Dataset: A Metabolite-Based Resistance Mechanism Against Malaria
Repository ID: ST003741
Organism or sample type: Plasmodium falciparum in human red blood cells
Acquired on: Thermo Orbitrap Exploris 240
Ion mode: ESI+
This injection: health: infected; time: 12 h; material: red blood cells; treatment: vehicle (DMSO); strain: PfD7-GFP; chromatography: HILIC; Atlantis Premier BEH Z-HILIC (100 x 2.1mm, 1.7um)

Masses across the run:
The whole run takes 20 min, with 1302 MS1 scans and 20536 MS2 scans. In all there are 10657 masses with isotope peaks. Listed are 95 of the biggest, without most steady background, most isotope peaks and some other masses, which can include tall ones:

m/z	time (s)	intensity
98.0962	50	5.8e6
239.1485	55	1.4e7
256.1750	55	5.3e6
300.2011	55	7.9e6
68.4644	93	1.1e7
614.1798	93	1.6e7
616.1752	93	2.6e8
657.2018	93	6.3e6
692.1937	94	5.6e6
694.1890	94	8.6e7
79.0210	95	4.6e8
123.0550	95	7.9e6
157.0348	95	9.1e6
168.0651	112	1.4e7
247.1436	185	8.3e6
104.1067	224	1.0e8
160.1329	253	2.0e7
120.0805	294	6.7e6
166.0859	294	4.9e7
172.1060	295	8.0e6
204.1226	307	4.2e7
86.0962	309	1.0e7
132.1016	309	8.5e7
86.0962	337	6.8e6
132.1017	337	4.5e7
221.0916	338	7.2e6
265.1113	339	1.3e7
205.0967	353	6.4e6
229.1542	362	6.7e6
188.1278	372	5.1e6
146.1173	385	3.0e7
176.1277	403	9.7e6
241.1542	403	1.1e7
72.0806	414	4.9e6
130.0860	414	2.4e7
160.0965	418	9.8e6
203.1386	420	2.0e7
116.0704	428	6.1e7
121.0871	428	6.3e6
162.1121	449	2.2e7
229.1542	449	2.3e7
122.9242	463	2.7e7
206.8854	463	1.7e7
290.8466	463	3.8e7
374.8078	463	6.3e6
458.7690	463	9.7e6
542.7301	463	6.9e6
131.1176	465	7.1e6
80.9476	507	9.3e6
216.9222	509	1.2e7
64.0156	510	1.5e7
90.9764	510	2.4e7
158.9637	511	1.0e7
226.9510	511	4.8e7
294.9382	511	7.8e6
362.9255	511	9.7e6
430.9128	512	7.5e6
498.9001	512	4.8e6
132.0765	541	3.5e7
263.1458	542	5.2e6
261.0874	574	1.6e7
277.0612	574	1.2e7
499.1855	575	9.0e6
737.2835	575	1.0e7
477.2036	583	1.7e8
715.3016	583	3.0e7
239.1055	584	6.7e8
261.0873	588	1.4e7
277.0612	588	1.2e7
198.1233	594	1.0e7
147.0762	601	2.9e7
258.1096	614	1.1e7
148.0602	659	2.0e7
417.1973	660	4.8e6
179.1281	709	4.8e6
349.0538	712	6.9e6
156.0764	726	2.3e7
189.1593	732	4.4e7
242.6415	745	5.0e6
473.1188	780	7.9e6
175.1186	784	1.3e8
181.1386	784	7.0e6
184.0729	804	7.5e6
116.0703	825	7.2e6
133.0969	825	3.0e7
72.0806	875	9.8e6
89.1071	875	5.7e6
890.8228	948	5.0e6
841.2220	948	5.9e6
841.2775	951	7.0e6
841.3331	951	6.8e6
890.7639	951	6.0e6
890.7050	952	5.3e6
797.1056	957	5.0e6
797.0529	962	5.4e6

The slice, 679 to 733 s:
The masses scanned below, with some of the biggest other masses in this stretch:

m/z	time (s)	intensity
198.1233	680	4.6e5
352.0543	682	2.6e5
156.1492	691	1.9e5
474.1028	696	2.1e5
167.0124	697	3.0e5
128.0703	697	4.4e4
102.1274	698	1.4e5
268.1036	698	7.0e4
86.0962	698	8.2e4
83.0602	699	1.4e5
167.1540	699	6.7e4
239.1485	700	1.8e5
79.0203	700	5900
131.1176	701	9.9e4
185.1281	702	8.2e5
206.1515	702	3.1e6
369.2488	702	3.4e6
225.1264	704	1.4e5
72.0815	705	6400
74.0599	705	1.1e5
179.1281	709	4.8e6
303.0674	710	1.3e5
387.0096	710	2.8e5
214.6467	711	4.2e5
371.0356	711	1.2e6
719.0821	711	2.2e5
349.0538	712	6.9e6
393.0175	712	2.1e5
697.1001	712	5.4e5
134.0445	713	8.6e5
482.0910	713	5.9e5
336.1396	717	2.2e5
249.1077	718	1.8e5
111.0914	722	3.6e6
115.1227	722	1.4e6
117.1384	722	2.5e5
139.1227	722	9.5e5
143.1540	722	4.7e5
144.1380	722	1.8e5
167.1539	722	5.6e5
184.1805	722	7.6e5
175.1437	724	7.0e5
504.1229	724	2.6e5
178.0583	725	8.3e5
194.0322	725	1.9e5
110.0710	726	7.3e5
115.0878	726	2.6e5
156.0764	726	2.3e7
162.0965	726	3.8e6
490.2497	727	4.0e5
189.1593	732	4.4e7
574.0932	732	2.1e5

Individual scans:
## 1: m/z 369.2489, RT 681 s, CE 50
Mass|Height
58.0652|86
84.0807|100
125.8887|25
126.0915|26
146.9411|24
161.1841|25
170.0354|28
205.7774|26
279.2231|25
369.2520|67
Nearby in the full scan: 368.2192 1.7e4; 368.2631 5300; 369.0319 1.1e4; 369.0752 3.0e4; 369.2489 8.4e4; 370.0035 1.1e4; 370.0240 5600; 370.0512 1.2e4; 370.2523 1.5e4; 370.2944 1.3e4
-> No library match. Tentative formulas, best first: C18H33N4O4+, score 0.44. By mass alone: 126.0915 C7H12NO+, 84.0807 C5H10N+, 58.0652 C3H8N+.

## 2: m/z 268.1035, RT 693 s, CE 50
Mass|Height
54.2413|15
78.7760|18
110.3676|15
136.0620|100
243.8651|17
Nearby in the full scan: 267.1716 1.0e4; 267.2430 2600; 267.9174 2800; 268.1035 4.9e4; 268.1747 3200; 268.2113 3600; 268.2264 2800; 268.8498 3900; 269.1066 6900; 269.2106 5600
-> The ion is C10H14N5O4+. This scan alone may not settle the call.
Peaks:
  136.0620 C5H6N5+
Possible structures for C10H13N5O4 [M+H]+ (probability):
  2-(hydroxymethyl)-5-(2-imino-1H-purin-9-yl)oxolane-3,4-diol, N=c1nc2c(c[nH]1)ncn2C1OC(CO)C(O)C1O 0.14
  Adenosine, Nc1ncnc2c1ncn2C1OC(CO)C(O)C1O 0.04
  2-(6-aminopurin-9-yl)oxane-3,4,5-triol, Nc1ncnc2c1ncn2C1OCC(O)C(O)C1O 0.03
  other 0.79

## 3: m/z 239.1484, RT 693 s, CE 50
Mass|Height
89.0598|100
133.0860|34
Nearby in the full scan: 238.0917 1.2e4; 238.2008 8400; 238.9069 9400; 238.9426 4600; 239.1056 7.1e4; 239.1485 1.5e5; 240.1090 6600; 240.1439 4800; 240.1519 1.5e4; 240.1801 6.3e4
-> The ion is C10H23O6+. This scan alone may not settle the call.
Peaks:
  89.0598 C4H9O2+
  133.0860 C6H13O3+
Possible structures for C10H22O6 [M+H]+ (probability):
  pentaethylene glycol, OCCOCCOCCOCCOCCO 0.41
  other 0.59

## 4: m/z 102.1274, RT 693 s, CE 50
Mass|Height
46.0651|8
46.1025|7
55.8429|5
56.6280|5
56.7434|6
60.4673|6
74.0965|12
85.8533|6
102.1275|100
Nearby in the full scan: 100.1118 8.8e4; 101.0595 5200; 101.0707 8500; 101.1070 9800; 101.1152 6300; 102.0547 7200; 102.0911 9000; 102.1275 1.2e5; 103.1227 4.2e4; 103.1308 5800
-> The ion is C6H16N+. This scan alone may not settle the call.

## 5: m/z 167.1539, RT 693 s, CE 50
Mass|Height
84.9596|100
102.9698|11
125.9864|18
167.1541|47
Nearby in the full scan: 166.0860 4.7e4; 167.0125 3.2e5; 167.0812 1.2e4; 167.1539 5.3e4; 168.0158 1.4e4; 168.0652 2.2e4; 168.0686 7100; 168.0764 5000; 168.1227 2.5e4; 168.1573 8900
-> Reads as inorganic or metal-containing ion. This scan alone may not settle the call. The spectrum may be mixed.

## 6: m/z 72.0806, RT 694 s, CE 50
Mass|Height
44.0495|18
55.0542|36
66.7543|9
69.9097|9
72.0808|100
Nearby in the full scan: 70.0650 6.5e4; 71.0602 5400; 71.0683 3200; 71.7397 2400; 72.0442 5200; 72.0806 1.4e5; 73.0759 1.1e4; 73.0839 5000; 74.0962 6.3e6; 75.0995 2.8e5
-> Ion C4H10N+, likely [M+H]+ of C4H9N; structure open.
Peaks:
  44.0495 C2H6N+ (loss of C2H4)
  55.0542 C4H7+ (loss of NH3)
  72.0808 precursor
Possible structures (probability):
  Pyrrolidine, C1CCNC1 as [M+H]+ 0.04
  butan-1-imine, CCCC=N as [M+H]+ 0.04
  3-aminobutan-2-ol, CC(N)C(C)O as [M+H-H2O]+ 0.03
  other 0.89

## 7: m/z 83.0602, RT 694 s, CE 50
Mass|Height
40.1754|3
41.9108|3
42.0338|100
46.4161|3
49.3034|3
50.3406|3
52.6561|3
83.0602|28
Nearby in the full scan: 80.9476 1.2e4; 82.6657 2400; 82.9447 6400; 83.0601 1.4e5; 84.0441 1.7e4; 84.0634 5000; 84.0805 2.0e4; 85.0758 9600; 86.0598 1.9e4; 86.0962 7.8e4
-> The ion is C4H7N2+. This scan alone may not settle the call.
Peaks:
  42.0338 C2H4N+ (loss of C2H3N)
  83.0602 precursor

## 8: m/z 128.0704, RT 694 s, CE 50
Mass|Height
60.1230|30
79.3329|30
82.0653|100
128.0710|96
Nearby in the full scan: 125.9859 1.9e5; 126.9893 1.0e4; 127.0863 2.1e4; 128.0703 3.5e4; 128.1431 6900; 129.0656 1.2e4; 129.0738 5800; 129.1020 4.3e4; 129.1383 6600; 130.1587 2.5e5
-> Ion C6H10NO2+, likely [M+H]+ of C6H9NO2; structure open. This scan alone may not settle the call.
Peaks:
  82.0653 C5H8N+ (loss of CH2O2)
  128.0710 precursor
Possible structures for C6H9NO2 [M+H]+ (probability):
  2,3,4,5-tetrahydropyridine-2-carboxylic acid, O=C(O)C1CCCC=N1 0.14
  4-Methylene-proline, C=C1CNC(C(=O)O)C1 0.09
  [(2R)-4-methylidenepyrrolidin-2-yl] formate, C=C1CNC(OC=O)C1 0.03
  other 0.74

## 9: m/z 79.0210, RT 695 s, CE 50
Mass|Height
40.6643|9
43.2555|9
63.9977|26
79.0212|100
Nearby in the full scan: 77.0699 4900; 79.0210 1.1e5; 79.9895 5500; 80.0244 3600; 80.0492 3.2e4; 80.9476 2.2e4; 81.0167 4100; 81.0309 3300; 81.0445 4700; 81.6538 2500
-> The ion is C2H7OS+. This scan alone may not settle the call.
Possible structures for C2H6OS [M+H]+ (probability):
  Dimethyl sulfoxide, C[S+](C)[O-] 0.18
  2-Mercaptoethanol, OCCS 0.05
  other 0.77

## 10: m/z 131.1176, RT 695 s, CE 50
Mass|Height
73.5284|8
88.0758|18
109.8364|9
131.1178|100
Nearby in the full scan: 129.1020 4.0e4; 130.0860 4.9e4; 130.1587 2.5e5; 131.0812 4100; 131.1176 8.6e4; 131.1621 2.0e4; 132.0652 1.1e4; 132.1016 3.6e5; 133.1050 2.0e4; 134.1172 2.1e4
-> Ion C6H15N2O+, likely [M+H]+ of C6H14N2O; structure open. This scan alone may not settle the call.
Peaks:
  88.0758 C4H10NO+ (loss of C2H5N)
  131.1178 precursor

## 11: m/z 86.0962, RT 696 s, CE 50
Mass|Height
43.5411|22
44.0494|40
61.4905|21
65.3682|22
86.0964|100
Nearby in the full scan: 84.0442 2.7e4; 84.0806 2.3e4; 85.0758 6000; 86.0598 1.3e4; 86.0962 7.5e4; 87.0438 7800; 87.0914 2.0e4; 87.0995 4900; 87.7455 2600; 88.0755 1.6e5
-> The ion is C5H12N+. This scan alone may not settle the call.

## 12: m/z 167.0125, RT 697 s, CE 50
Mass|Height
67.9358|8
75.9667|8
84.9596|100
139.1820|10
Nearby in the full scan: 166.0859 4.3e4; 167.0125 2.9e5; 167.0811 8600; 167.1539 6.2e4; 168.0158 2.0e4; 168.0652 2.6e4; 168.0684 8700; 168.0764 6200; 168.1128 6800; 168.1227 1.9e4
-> Reads as inorganic or metal-containing ion.

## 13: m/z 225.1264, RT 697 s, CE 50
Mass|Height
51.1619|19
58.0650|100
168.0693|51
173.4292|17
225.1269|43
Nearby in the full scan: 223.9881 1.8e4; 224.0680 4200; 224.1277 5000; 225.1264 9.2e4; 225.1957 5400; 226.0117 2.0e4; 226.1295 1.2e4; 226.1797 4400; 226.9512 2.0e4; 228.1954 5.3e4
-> The ion is C8H21N2O3S+.
Peaks:
  58.0650 C3H8N+
  168.0693 C5H14NO3S+ (loss of C3H7N)
  225.1269 precursor

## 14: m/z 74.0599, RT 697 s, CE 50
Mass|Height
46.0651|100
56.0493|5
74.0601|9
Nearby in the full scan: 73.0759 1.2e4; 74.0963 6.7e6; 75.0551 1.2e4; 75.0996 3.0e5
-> [M+H]+ of C3H7NO; best candidate, uncertain: Dimethylformamide, CN(C)C=O. The spectrum may be mixed.
Peaks:
  46.0651 C2H8N+ (loss of CO)
  56.0493 C3H6N+ (loss of H2O)
  74.0601 precursor
Possible structures for C3H7NO [M+H]+ (probability):
  Dimethylformamide, CN(C)C=O 0.53
  N-Methylacetamide, CNC(C)=O 0.13
  Aminoacetone, CC(=O)CN 0.04
  Propanamide, CCC(N)=O 0.03
  other 0.27

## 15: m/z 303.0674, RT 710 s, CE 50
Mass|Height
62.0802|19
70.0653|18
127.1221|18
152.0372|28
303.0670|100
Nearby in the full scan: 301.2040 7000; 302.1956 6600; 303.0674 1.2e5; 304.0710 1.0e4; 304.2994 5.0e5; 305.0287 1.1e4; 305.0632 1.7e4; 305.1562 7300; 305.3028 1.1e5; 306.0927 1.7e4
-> The ion is C8H19N2O6S2+.
Peaks:
  70.0653 C4H8N+
  127.1221 C7H15N2+
  152.0372 C4H10NO3S+
  303.0670 precursor

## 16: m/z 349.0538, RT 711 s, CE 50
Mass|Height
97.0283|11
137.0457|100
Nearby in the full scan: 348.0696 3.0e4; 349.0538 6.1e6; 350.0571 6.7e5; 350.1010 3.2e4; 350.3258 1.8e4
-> [M+H]+, C10H13N4O8P, O=P(O)(O)OCC1OC(n2cnc3c(O)ncnc32)C(O)C1O, Inosine-5'-monophosphate [level 2].
Peaks:
  97.0283 C5H5O2+
  137.0457 C5H5N4O+ from *n1cnc2c(O)ncnc21

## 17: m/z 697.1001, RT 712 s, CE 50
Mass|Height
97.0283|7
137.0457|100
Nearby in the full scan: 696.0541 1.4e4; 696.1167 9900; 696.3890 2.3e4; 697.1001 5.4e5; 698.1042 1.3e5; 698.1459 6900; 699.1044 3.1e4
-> Appears at about the same time as scan 16, and the two masses fit one molecule, C10H13N4O8P, as [M+H]+ there and [2M+H]+ here. The ion is then C20H27N8O16P2+.
Peaks:
  97.0283 C5H5O2+
  137.0457 C5H5N4O+

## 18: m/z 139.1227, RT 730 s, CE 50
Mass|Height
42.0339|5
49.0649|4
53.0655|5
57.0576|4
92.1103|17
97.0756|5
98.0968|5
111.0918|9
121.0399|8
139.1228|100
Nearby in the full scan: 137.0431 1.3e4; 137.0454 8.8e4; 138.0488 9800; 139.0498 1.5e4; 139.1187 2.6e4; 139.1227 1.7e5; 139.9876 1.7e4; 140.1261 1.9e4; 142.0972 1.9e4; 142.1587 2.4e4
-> The ion is C8H15N2+.

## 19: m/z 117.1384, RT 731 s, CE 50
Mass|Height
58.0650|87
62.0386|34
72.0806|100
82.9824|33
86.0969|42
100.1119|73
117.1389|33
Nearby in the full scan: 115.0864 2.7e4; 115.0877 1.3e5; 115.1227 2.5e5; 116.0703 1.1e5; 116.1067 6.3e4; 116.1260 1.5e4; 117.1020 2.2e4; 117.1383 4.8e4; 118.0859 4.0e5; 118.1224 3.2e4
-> Ion C6H17N2+, likely [M+H]+ of C6H16N2; structure open.
Peaks:
  58.0650 C3H8N+ (loss of C3H9N)
  72.0806 C4H10N+ (loss of C2H7N)
  86.0969 C5H12N+ (loss of CH5N)
  100.1119 C6H14N+ (loss of NH3)
  117.1389 precursor

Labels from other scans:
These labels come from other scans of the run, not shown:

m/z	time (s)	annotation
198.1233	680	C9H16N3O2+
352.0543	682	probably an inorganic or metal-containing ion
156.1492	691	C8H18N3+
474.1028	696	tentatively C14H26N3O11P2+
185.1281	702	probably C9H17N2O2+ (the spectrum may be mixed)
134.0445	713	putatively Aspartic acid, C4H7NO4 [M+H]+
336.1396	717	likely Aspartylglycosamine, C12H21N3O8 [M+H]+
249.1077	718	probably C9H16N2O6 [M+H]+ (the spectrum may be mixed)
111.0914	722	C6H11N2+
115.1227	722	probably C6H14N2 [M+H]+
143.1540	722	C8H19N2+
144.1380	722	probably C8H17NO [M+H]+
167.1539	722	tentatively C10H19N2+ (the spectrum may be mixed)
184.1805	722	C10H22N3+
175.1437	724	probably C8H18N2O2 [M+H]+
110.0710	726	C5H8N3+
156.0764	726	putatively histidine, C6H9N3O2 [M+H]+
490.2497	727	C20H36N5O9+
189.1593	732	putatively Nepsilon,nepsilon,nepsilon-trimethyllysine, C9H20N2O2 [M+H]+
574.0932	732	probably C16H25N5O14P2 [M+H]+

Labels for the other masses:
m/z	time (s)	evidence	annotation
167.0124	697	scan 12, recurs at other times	probably an inorganic or metal-containing ion (perhaps background, or a peak's tail)
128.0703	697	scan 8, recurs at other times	probably C6H9NO2 [M+H]+ (perhaps background, or a peak's tail)
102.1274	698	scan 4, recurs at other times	probably C6H16N+ (perhaps background, or a peak's tail)
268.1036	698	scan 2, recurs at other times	probably C10H14N5O4+ (perhaps background, or a peak's tail)
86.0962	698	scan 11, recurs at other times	probably C5H12N+ (perhaps background, or a peak's tail)
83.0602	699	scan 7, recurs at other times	probably C4H7N2+ (perhaps background, or a peak's tail)
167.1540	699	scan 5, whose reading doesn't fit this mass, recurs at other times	unknown (perhaps background, or a peak's tail)
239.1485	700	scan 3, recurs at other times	probably C10H23O6+ (perhaps background, or a peak's tail)
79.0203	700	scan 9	probably C2H7OS+
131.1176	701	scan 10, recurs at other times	probably C6H14N2O [M+H]+ (perhaps background, or a peak's tail)
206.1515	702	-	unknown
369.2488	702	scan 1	unknown
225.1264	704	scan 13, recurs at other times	C8H21N2O3S+ (perhaps background, or a peak's tail)
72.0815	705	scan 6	probably C4H9N [M+H]+
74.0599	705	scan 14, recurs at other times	tentatively Dimethylformamide, C3H7NO [M+H]+ (the spectrum may be mixed), usually a lab contaminant (perhaps background, or a peak's tail)
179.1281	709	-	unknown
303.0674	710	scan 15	C8H19N2O6S2+
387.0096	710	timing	probably [M+K]+ of the molecule that gives 349.0538 (putatively Inosine-5'-monophosphate)
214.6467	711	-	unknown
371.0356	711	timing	probably [M+Na]+ of the molecule that gives 349.0538 (putatively Inosine-5'-monophosphate)
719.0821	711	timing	probably [2M+Na]+ of the molecule that gives 349.0538 (putatively Inosine-5'-monophosphate)
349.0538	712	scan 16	putatively Inosine-5'-monophosphate, C10H13N4O8P [M+H]+
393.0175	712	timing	probably [M+2Na-H]+ of the molecule that gives 349.0538 (putatively Inosine-5'-monophosphate)
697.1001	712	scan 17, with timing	probably [2M+H]+ of the molecule that gives 349.0538 (putatively Inosine-5'-monophosphate)
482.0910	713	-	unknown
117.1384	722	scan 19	probably C6H16N2 [M+H]+
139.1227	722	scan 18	probably C8H15N2+
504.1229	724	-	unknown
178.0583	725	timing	probably [M+Na]+ of the molecule that gives 156.0764 (putatively histidine)
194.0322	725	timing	probably [M+K]+ of the molecule that gives 156.0764 (putatively histidine)
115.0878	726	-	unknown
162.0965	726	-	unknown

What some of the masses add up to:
- At 712 s, 6 masses probably come from one molecule, putatively Inosine-5'-monophosphate (C10H13N4O8P): 349.0538 [M+H]+, 371.0356 [M+Na]+, 387.0096 [M+K]+, 393.0175 [M+2Na-H]+, 697.1001 [2M+H]+ and 719.0821 [2M+Na]+.
- At 726 s, 3 masses probably come from one molecule, putatively histidine (C6H9N3O2): 156.0764 [M+H]+, 178.0583 [M+Na]+ and 194.0322 [M+K]+.